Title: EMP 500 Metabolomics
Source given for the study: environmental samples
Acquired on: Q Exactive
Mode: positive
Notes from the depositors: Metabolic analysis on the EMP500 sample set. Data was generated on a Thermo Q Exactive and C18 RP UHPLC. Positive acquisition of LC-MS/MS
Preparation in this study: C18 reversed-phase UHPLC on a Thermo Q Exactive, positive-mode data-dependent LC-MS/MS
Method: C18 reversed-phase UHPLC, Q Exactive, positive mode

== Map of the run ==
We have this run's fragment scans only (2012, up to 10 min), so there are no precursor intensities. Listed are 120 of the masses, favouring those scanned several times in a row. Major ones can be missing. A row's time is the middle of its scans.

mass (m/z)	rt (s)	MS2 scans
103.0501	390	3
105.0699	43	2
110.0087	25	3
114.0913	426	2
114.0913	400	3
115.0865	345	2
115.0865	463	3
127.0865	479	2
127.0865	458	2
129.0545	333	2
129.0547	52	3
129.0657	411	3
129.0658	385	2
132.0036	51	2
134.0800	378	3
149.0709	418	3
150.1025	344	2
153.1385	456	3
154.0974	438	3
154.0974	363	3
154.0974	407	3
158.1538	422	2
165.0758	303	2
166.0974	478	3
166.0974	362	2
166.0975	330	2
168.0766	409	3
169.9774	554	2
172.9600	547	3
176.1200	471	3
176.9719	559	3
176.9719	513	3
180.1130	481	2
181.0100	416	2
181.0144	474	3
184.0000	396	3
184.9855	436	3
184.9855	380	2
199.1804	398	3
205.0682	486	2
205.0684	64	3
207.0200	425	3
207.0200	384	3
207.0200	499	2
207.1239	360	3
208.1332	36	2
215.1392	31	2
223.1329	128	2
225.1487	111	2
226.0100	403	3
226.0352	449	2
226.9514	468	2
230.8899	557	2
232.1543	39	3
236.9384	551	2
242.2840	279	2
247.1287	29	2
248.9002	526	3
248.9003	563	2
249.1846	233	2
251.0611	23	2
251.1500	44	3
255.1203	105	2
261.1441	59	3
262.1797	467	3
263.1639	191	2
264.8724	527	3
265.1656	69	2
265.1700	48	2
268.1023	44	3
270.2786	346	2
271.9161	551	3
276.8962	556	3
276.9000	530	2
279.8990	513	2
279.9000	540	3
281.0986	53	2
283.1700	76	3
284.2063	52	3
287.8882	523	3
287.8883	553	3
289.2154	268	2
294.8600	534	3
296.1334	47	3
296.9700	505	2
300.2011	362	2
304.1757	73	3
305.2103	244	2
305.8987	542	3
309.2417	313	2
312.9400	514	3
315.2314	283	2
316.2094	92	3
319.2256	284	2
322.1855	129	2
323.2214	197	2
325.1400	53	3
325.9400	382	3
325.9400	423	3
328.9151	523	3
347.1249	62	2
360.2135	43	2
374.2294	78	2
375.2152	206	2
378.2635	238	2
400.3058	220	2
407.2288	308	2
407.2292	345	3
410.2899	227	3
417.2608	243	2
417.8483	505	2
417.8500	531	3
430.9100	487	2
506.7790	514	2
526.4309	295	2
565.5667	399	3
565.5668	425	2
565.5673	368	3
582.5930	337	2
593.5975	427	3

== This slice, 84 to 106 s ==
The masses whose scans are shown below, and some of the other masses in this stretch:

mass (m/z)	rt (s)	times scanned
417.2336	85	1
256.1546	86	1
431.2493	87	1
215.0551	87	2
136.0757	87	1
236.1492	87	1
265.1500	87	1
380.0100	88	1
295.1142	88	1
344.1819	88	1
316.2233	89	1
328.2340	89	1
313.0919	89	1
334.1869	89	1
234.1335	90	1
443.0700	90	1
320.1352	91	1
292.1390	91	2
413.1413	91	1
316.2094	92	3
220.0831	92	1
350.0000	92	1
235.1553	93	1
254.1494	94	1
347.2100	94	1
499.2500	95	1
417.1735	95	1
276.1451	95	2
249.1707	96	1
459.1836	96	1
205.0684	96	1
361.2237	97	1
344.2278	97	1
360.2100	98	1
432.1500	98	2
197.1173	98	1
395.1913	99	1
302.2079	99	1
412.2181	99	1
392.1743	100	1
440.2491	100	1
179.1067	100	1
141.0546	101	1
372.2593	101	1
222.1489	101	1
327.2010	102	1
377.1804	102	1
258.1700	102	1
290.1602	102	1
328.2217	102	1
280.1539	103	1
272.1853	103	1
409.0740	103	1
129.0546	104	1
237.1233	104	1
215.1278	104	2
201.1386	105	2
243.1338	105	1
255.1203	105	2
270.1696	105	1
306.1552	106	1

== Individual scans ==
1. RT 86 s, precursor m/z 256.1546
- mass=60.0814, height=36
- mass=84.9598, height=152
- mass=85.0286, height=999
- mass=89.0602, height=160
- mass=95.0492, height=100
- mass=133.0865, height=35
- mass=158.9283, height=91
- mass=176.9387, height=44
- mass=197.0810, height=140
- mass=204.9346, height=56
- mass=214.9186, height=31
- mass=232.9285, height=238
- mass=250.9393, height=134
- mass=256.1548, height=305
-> Ion formula probably C13H22NO4+.
Assigned peaks: 85.0286 = C4H5O2+ | 89.0602 = C4H9O2+ | 95.0492 = C6H7O+ | 197.0810 = C10H13O4+ loss of C3H9N | 256.1548 = C13H22NO4+ (precursor)

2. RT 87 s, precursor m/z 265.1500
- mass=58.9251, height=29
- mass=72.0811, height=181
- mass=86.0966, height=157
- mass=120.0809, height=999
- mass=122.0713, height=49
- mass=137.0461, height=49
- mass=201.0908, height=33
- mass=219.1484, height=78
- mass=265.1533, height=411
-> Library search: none. Candidate ion formulas, none certain: C9H21N4O5+, score 0.81. If right, neutral C9H20N4O5, [M+H]+. Assuming C9H21N4O5+: fragments: 137.0461 C5H5N4O+, 122.0713 C6H8N3+, 120.0809 C8H10N+, 86.0966 C5H12N+, 72.0811 C4H10N+.

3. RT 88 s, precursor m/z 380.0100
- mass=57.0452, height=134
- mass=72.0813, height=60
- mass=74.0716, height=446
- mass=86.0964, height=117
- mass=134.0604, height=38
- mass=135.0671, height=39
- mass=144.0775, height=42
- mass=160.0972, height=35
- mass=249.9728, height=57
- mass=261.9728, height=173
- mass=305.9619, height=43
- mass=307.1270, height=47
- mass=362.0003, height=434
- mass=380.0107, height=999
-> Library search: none. No confident formula. Neutral losses: H2O to 362.0003. Fragments with one fitting formula: 160.0972 C7H14NO3+, 86.0964 C5H12N+, 74.0716 C2H8N3+, 72.0813 C4H10N+, 57.0452 C2H5N2+. Commonly read as 86.0964 (leucine or isoleucine immonium), though other structures fit.

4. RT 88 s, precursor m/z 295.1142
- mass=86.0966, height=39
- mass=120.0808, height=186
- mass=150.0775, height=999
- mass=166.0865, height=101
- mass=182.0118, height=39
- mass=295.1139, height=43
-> Ion formula probably C11H15N6O4+.
Assigned peaks: 120.0808 = C8H10N+ | 150.0775 = C6H8N5+ | 295.1139 = C11H15N6O4+ (precursor)
Possible structures for C11H14N6O4 [M+H]+ (probability): CNc1ncnc2c1ncn2C1OC(C(=O)O)C(N)C1O (17%) | CC(O)C(NC(=O)N(C)c1ncnc2nc[nH]c12)C(=O)O (4%) | not listed (79%)

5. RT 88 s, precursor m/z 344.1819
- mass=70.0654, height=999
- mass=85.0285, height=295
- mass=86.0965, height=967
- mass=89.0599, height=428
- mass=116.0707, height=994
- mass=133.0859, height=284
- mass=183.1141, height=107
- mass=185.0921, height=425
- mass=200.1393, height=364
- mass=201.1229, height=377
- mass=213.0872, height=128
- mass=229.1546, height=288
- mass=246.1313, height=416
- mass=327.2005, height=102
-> Likely formula C15H25N3O6 ([M+H]+, ion C15H26N3O6+). Likely class: Carboxylic acids and derivatives.
Assigned peaks: 70.0654 = C4H8N+ | 85.0285 = C4H5O2+ | 86.0965 = C5H12N+ | 89.0599 = C4H9O2+ | 116.0707 = C5H10NO2+ | 133.0859 = C6H13O3+ | 185.0921 = C8H13N2O3+ | 200.1393 = C9H18N3O2+ | 201.1229 = C9H17N2O3+ | 213.0872 = C9H13N2O4+ | 229.1546 = C11H21N2O3+
Possible structures for C15H25N3O6 [M+H]+ (probability): Asp-Leu-Pro, CC(C)CC(NC(=O)C(N)CC(=O)O)C(=O)N1CCCC1C(=O)O (8%) | Asp-Ile-Pro, CCC(C)C(NC(=O)C(N)CC(=O)O)C(=O)N1CCCC1C(=O)O (4%) | not listed (88%)

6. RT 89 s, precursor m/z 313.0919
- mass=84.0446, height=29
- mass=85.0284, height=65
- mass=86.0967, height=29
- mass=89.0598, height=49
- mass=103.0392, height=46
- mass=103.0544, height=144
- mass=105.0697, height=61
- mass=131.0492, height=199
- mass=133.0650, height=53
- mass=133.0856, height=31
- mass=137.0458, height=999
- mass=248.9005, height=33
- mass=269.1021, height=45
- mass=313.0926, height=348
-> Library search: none. No confident formula. Fragments with one fitting formula: 105.0697 C8H9+, 103.0544 C8H7+, 85.0284 C4H5O2+.

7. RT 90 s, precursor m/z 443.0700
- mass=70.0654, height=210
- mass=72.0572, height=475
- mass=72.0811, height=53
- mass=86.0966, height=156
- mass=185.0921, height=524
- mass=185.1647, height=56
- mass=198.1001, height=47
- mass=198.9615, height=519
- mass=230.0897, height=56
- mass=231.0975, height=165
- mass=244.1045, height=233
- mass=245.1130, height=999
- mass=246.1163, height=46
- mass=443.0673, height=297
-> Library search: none. No confident formula. Fragments with one fitting formula: 86.0966 C5H12N+, 72.0811 C4H10N+, 70.0654 C4H8N+. Commonly read as 86.0966 (leucine or isoleucine immonium), 70.0654 (proline immonium), though other structures fit.

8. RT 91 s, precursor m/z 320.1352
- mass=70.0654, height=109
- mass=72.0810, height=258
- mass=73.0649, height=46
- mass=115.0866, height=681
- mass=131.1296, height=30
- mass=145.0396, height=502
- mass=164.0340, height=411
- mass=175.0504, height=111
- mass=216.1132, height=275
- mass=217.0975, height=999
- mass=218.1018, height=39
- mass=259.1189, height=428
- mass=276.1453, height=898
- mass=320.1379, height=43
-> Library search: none. Candidate ion formulas, none certain: C14H18N5O4+, score 0.50. Neutral losses: CO2 to 276.1453. Fragments with one fitting formula: 115.0866 C5H11N2O+, 72.0810 C4H10N+, 70.0654 C4H8N+.

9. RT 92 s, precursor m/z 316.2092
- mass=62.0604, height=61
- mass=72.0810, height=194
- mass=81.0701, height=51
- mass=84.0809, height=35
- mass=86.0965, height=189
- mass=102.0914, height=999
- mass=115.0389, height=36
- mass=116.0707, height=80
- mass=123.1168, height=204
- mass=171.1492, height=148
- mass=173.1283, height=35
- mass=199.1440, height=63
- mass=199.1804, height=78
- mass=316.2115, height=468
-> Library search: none. No confident formula. Fragments with one fitting formula: 123.1168 C9H15+, 116.0707 C5H10NO2+, 86.0965 C5H12N+, 81.0701 C6H9+, 72.0810 C4H10N+, 62.0604 C2H8NO+. Commonly read as 86.0965 (leucine or isoleucine immonium), though other structures fit.

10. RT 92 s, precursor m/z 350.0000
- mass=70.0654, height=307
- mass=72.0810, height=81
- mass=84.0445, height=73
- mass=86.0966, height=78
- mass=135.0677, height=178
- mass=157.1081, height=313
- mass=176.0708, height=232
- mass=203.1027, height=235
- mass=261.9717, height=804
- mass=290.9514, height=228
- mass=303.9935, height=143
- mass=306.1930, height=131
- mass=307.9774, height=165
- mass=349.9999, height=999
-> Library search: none. No confident formula. Neutral losses: CH2O2 to 303.9935. Fragments with one fitting formula: 86.0966 C5H12N+, 84.0445 C4H6NO+, 72.0810 C4H10N+, 70.0654 C4H8N+. Commonly read as 70.0654 (proline immonium), though other structures fit.

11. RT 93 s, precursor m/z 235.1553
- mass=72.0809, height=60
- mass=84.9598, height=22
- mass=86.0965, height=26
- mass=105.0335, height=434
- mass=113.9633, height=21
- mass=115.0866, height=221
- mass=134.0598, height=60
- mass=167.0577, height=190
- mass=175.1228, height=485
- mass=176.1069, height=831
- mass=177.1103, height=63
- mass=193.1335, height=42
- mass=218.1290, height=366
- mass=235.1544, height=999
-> Likely benzoylagmatine, N=C(N)NCCCCNC(=O)c1ccccc1 (C12H18N4O, [M+H]+).
Assigned peaks: 72.0809 = C4H10N+ | 105.0335 = C7H5O+ benzoyl | 115.0866 = C5H11N2O+ | 134.0598 = C8H8NO+ (*CNC(=O)c1ccccc1) | 175.1228 = C11H15N2+ loss of CH4N2O | 176.1069 = C11H14NO+ (*CCCCNC(=O)c1ccccc1) | 193.1335 = C11H17N2O+ loss of CH2N2 | 218.1290 = C12H16N3O+ loss of NH3 | 235.1544 = C12H19N4O+ (precursor)
Possible structures for C12H18N4O [M+H]+ (probability): benzoylagmatine, N=C(N)NCCCCNC(=O)c1ccccc1 (73%) | not listed (27%)

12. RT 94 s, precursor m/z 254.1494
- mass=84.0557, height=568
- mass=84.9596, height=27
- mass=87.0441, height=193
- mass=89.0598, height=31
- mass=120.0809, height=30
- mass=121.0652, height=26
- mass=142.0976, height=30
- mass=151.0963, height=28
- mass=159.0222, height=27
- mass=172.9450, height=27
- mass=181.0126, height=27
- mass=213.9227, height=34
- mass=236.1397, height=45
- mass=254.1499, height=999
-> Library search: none. Candidate ion formulas, none certain: C12H20N3O3+, score 0.89. If right, neutral C12H19N3O3, [M+H]+. Assuming C12H20N3O3+: assigned product ions: 236.1397 C12H18N3O2+, 142.0976 C6H12N3O+, 121.0652 C8H9O+, 120.0809 C8H10N+, 87.0441 C4H7O2+, 84.0557 C3H6N3+.

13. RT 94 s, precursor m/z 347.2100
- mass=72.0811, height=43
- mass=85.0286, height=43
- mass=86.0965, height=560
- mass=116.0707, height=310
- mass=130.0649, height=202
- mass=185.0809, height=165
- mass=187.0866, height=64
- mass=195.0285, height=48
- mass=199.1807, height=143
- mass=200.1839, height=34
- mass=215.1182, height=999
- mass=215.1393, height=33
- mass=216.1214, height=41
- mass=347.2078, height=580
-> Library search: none. No confident formula. Fragments with one fitting formula: 130.0649 C9H8N+, 116.0707 C5H10NO2+, 86.0965 C5H12N+. Commonly read as 130.0649 (indole methylene), 86.0965 (leucine or isoleucine immonium), though other structures fit.

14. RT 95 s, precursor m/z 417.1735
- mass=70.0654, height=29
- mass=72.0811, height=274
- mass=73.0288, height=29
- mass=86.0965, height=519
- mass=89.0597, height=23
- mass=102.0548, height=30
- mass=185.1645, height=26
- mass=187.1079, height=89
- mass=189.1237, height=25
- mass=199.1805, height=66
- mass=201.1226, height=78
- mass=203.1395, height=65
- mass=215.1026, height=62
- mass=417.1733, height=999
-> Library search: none. No confident formula. Fragments with one fitting formula: 102.0548 C4H8NO2+, 86.0965 C5H12N+, 73.0288 C3H5O2+, 72.0811 C4H10N+, 70.0654 C4H8N+. Commonly read as 86.0965 (leucine or isoleucine immonium), though other structures fit.

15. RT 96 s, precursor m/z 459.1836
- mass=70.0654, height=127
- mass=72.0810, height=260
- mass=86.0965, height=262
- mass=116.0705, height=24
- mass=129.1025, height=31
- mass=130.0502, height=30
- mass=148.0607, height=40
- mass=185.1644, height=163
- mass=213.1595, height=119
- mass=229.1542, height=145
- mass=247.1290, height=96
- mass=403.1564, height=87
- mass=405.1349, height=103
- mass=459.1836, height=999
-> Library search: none. Candidate ion formulas, none certain: C16H31N2O13+, score 0.17. Fragments with one fitting formula: 130.0502 C5H8NO3+, 129.1025 C6H13N2O+, 116.0705 C5H10NO2+, 86.0965 C5H12N+, 72.0810 C4H10N+, 70.0654 C4H8N+. Commonly read as 86.0965 (leucine or isoleucine immonium), 70.0654 (proline immonium), though other structures fit.

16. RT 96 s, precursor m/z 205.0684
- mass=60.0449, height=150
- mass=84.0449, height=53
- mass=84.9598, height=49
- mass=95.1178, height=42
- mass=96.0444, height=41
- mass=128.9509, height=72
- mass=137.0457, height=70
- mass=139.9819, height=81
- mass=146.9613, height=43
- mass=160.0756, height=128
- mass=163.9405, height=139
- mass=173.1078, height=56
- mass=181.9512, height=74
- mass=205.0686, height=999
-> Ion formula probably C6H14NaO6+. This scan alone may not settle the call.

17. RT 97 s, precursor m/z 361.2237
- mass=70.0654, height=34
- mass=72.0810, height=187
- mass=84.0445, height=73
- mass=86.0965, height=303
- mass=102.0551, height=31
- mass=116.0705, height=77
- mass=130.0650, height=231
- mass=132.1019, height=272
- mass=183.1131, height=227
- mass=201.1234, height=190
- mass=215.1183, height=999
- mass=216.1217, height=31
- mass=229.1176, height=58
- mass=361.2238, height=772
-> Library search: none. Candidate ion formulas, none certain: C19H29N4O3+, score 0.16. Fragments with one fitting formula: 130.0650 C9H8N+, 116.0705 C5H10NO2+, 86.0965 C5H12N+, 84.0445 C4H6NO+, 72.0810 C4H10N+. Commonly read as 130.0650 (indole methylene), 86.0965 (leucine or isoleucine immonium), though other structures fit.

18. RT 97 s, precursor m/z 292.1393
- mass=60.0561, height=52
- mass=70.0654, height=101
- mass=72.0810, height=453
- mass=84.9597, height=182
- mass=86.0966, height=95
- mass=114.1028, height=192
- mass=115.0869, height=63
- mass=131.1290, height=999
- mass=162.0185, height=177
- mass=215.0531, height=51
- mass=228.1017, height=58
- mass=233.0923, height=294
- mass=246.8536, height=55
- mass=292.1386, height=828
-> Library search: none. Candidate ion formulas, none certain: C13H18N5O3+, score 0.36. Fragments with one fitting formula: 131.1290 C5H15N4+, 115.0869 C5H11N2O+, 86.0966 C5H12N+, 72.0810 C4H10N+, 70.0654 C4H8N+.

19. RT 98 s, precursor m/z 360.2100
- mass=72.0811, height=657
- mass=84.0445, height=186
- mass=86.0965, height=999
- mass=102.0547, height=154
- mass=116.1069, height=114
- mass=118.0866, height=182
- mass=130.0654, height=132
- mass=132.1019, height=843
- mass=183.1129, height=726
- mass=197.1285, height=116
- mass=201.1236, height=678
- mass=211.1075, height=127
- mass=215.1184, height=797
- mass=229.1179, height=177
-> Tentatively Glu-Val-Leu, CC(C)CC(NC(=O)C(NC(=O)C(N)CCC(=O)O)C(C)C)C(=O)O or a related isomer (C16H29N3O6, [M+H]+).
Assigned peaks: 72.0811 = C4H10N+ | 84.0445 = C4H6NO+ | 86.0965 = C5H12N+ | 102.0547 = C4H8NO2+ | 116.1069 = C6H14NO+ | 118.0866 = C5H12NO2+ | 130.0654 = C9H8N+ | 132.1019 = C6H14NO2+ | 183.1129 = C9H15N2O2+ | 197.1285 = C10H17N2O2+ | 201.1236 = C9H17N2O3+ | 211.1075 = C10H15N2O3+ | 215.1184 = C13H15N2O+ | 229.1179 = C10H17N2O4+
Possible structures for C16H29N3O6 [M+H]+ (probability): Glu-Val-Leu, CC(C)CC(NC(=O)C(NC(=O)C(N)CCC(=O)O)C(C)C)C(=O)O (36%) | Glu-Val-Ile, CCC(C)C(NC(=O)C(NC(=O)C(N)CCC(=O)O)C(C)C)C(=O)O (5%) | not listed (59%)

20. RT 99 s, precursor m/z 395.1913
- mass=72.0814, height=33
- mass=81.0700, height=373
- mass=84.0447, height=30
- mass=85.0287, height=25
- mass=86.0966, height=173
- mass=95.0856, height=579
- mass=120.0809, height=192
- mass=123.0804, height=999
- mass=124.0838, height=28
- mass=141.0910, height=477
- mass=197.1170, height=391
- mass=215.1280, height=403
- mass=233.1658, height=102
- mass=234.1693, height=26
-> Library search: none. No confident formula. Neutral losses: C6H12O6 to 215.1280. Fragments with one fitting formula: 120.0809 C8H10N+, 95.0856 C7H11+, 86.0966 C5H12N+, 81.0700 C6H9+. Commonly read as 120.0809 (phenylalanine immonium), 86.0966 (leucine or isoleucine immonium), though other structures fit.

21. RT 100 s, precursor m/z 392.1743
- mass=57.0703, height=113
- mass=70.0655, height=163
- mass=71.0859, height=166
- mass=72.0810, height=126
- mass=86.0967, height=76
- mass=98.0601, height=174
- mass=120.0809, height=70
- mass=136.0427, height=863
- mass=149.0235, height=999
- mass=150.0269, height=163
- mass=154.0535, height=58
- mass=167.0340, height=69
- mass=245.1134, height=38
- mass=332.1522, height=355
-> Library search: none. No confident formula. Neutral losses: C2H4O2 to 332.1522. Fragments with one fitting formula: 120.0809 C8H10N+, 86.0967 C5H12N+, 72.0810 C4H10N+, 71.0859 C5H11+, 70.0655 C4H8N+, 57.0703 C4H9+. Commonly read as 70.0655 (proline immonium), though other structures fit.

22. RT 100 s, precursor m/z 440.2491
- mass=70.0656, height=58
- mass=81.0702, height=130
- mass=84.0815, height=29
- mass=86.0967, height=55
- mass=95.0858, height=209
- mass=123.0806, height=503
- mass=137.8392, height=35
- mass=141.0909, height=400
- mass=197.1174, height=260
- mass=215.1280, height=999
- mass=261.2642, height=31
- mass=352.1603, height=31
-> Ion formula probably C20H34N5O6+. The call may need more than this one scan.
Assigned peaks: 70.0656 = C4H8N+ | 81.0702 = C6H9+ | 86.0967 = C5H12N+ | 95.0858 = C7H11+ | 123.0806 = C8H11O+ | 141.0909 = C8H13O2+ | 197.1174 = C11H17O3+

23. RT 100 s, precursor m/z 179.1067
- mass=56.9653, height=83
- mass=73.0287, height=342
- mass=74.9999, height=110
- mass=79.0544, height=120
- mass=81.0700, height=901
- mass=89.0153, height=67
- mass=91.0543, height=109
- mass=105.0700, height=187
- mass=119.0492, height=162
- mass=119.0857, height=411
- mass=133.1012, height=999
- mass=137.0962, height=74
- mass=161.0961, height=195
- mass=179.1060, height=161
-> Composition C11H15O2+; not identified further. Possibly formed in the source.
Assigned peaks: 73.0287 = C3H5O2+ | 79.0544 = C6H7+ | 81.0700 = C6H9+ loss of C5H6O2 | 91.0543 = C7H7+ loss of C4H8O2 | 105.0700 = C8H9+ loss of C3H6O2 | 119.0492 = C8H7O+ loss of C3H8O | 119.0857 = C9H11+ loss of C2H4O2 | 133.1012 = C10H13+ loss of CH2O2 | 137.0962 = C9H13O+ loss of C2H2O | 161.0961 = C11H13O+ loss of H2O | 179.1060 = C11H15O2+ (precursor)

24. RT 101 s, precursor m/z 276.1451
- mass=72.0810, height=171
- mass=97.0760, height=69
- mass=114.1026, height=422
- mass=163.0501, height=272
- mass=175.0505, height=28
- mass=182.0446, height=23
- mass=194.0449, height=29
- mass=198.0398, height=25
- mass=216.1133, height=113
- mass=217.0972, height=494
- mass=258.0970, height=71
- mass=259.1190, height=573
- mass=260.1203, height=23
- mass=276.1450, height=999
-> Likely formula C13H17N5O2 ([M+H]+, ion C13H18N5O2+).
Assigned peaks: 72.0810 = C4H10N+ | 97.0760 = C5H9N2+ | 114.1026 = C5H12N3+ | 163.0501 = C8H7N2O2+ | 175.0505 = C9H7N2O2+ | 216.1133 = C12H14N3O+ loss of CH4N2O | 217.0972 = C12H13N2O2+ loss of CH5N3 | 259.1190 = C13H15N4O2+ loss of NH3 | 276.1450 = C13H18N5O2+ (precursor)

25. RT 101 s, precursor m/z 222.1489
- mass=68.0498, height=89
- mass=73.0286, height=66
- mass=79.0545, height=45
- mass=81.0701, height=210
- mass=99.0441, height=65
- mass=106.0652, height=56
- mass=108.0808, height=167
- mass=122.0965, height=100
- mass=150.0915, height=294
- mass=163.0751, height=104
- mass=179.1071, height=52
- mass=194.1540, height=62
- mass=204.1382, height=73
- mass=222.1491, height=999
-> Composition C13H20NO2+; not identified further.
Assigned peaks: 68.0498 = C4H6N+ | 73.0286 = C3H5O2+ | 79.0545 = C6H7+ | 81.0701 = C6H9+ | 99.0441 = C5H7O2+ | 106.0652 = C7H8N+ | 108.0808 = C7H10N+ | 122.0965 = C8H12N+ | 150.0915 = C9H12NO+ loss of C4H8O | 163.0751 = C10H11O2+ loss of C3H9N | 179.1071 = C11H15O2+ loss of C2H5N | 194.1540 = C12H20NO+ loss of CO | 204.1382 = C13H18NO+ loss of H2O | 222.1491 = C13H20NO2+ (precursor)

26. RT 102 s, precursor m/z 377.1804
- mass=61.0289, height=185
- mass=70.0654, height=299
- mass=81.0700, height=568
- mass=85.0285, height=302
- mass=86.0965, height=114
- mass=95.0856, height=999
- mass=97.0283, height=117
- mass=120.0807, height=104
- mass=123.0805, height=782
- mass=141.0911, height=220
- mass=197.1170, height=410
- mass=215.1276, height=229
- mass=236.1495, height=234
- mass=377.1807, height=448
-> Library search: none. No confident formula. Neutral losses: C6H10O5 to 215.1276, C6H12O6 to 197.1170. Fragments with one fitting formula: 120.0807 C8H10N+, 95.0856 C7H11+, 86.0965 C5H12N+, 85.0285 C4H5O2+, 81.0700 C6H9+, 70.0654 C4H8N+, 61.0289 C2H5O2+. Commonly read as 70.0654 (proline immonium), though other structures fit.

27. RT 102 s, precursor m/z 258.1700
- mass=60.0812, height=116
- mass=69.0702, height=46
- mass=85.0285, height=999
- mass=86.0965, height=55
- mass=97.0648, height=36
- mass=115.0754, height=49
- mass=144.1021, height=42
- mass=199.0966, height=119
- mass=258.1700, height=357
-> acylcarnitine; CAR 6:1; C13H23NO4; [M+H]+.
Assigned peaks: 60.0812 = C3H10N+ | 69.0702 = C5H9+ | 85.0285 = C4H5O2+ | 86.0965 = C5H12N+ | 115.0754 = C6H11O2+ | 144.1021 = C7H14NO2+ | 199.0966 = C10H15O4+ loss of C3H9N | 258.1700 = C13H24NO4+ (precursor)

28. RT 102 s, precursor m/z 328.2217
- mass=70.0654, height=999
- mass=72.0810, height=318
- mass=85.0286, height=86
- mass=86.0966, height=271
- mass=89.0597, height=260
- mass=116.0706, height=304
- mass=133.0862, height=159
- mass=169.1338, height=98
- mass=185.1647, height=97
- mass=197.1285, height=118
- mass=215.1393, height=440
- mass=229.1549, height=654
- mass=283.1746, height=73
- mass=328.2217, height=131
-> Likely formula C16H29N3O4 ([M+H]+, ion C16H30N3O4+).
Assigned peaks: 70.0654 = C4H8N+ | 72.0810 = C4H10N+ | 85.0286 = C4H5O2+ | 86.0966 = C5H12N+ | 116.0706 = C5H10NO2+ | 169.1338 = C9H17N2O+ | 185.1647 = C10H21N2O+ | 197.1285 = C10H17N2O2+ | 215.1393 = C10H19N2O3+ | 229.1549 = C11H21N2O3+ loss of C5H9NO | 328.2217 = C16H30N3O4+ (precursor)
Possible structures for C16H29N3O4 [M+H]+ (probability): Diprotin B, CC(C)CC(NC(=O)C1CCCN1C(=O)C(N)C(C)C)C(=O)O (18%) | CCC(C)C(NC(=O)C1CCCN1C(=O)C(N)C(C)C)C(=O)O (12%) | Ile-Pro-Val, CCC(C)C(N)C(=O)N1CCCC1C(=O)NC(C(=O)O)C(C)C (11%) | Leu-Pro-Val, CC(C)CC(N)C(=O)N1CCCC1C(=O)NC(C(=O)O)C(C)C (4%) | not listed (55%)

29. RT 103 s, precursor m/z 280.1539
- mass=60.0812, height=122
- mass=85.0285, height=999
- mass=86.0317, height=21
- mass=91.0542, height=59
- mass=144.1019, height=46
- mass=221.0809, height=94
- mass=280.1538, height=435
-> Elutes with scan 27, and together they fit one molecule, C13H23NO4, as [M+H]+ there and [M+Na]+ here. From this scan alone: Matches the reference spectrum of Phenylacetyl-carnitine. Formula C15H22NO4, ion [M]+, structure C[N+](C)(C)CC(CC(=O)O)OC(=O)Cc1ccccc1.
Assigned peaks: 60.0812 = C3H10N+ protonated trimethylamine | 85.0285 = C4H5O2+ acylcarnitine marker | 91.0542 = C7H7+ benzyl/tropylium | 144.1019 = C7H14NO2+ | 221.0809 = C12H13O4+ (*CC(CC(=O)O)OC(=O)Cc1ccccc1) | 280.1538 = C15H22NO4+ (precursor)

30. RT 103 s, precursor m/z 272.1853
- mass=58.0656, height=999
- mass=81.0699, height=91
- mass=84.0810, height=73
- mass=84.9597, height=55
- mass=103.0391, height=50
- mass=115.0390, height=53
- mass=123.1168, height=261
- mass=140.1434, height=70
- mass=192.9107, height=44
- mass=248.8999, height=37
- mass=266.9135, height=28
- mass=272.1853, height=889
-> Likely formula C14H25NO4 ([M+H]+, ion C14H26NO4+).
Assigned peaks: 58.0656 = C3H8N+ | 81.0699 = C6H9+ | 84.0810 = C5H10N+ | 103.0391 = C4H7O3+ | 115.0390 = C5H7O3+ | 123.1168 = C9H15+ | 140.1434 = C9H18N+ | 272.1853 = C14H26NO4+ (precursor)
Possible structures for C14H25NO4 [M+H]+ (probability): COC(=O)CCC(=O)OC1CC(C)(C)NC(C)(C)C1 (25%) | CC1(C)CC(OC(=O)CCCC(=O)O)CC(C)(C)N1 (23%) | CC(CC(=O)OC1CC(C)(C)NC(C)(C)C1)C(=O)O (4%) | not listed (48%)

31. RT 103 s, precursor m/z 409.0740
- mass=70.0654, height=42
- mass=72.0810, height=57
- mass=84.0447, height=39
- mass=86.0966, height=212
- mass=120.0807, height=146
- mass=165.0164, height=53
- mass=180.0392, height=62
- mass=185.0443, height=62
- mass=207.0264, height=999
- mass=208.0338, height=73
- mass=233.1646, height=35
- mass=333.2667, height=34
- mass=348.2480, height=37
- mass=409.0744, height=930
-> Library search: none. No confident formula. Fragments with one fitting formula: 120.0807 C8H10N+, 86.0966 C5H12N+, 72.0810 C4H10N+. Commonly read as 86.0966 (leucine or isoleucine immonium), though other structures fit.

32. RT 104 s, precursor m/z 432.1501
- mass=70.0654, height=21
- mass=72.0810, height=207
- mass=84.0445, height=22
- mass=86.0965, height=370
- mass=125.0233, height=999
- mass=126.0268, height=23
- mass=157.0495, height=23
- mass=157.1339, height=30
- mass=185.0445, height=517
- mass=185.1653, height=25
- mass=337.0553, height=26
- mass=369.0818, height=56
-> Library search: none. No confident formula. Fragments with one fitting formula: 86.0965 C5H12N+, 72.0810 C4H10N+. Commonly read as 86.0965 (leucine or isoleucine immonium), though other structures fit.

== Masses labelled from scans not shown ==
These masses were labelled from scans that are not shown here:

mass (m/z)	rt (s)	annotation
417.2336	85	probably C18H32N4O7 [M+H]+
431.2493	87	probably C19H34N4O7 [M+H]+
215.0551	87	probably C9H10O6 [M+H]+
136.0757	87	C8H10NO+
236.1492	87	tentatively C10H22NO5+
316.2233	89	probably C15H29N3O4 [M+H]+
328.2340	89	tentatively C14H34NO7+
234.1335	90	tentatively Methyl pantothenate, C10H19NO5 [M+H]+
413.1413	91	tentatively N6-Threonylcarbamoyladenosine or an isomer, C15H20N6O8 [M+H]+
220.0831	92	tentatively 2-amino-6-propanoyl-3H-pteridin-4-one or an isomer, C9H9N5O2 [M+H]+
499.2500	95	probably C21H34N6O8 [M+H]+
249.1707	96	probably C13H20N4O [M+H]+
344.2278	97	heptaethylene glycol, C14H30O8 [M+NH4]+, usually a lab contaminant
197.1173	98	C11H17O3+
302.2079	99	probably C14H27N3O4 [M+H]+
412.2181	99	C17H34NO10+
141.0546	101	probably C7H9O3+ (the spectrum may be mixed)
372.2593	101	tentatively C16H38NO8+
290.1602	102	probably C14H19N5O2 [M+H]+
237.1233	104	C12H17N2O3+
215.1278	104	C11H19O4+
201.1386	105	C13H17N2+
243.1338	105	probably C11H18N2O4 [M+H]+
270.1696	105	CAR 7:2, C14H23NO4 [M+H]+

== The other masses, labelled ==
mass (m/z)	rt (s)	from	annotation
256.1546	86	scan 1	tentatively C13H22NO4+
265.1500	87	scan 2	no label
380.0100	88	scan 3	no label
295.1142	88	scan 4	tentatively C11H15N6O4+
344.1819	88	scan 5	probably C15H25N3O6 [M+H]+
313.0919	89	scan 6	no label
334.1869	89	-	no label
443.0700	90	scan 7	no label
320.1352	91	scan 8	no label
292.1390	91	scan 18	no label
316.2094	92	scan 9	no label
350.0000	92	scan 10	no label
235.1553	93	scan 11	likely benzoylagmatine, C12H18N4O [M+H]+
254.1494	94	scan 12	no label
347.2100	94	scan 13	no label
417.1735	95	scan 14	no label
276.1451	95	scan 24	probably C13H17N5O2 [M+H]+
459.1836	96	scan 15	no label
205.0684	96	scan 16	tentatively C6H14NaO6+
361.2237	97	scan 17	no label
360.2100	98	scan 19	tentatively Glu-Val-Leu or an isomer, C16H29N3O6 [M+H]+
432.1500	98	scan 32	no label
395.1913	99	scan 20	no label
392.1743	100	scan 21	no label
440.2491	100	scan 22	tentatively C20H34N5O6+
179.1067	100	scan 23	C11H15O2+
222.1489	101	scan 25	C13H20NO2+
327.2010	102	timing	probably [M+H]+ of the molecule that gives 344.2278 (heptaethylene glycol), usually a lab contaminant
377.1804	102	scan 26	no label
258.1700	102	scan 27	CAR 6:1, C13H23NO4 [M+H]+
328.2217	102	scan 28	probably C16H29N3O4 [M+H]+
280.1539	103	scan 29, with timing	putatively Phenylacetyl-carnitine, C15H22NO4 [M]+, though it may just be [M+Na]+ of the molecule that gives 258.1700 (CAR 6:1)
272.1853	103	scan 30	probably C14H25NO4 [M+H]+
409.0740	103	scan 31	no label
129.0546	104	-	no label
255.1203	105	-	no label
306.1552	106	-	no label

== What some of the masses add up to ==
- At 97 s, 2 masses probably come from one molecule, heptaethylene glycol (C14H30O8), usually a lab contaminant: 344.2278 [M+NH4]+ and 327.2010 [M+H]+.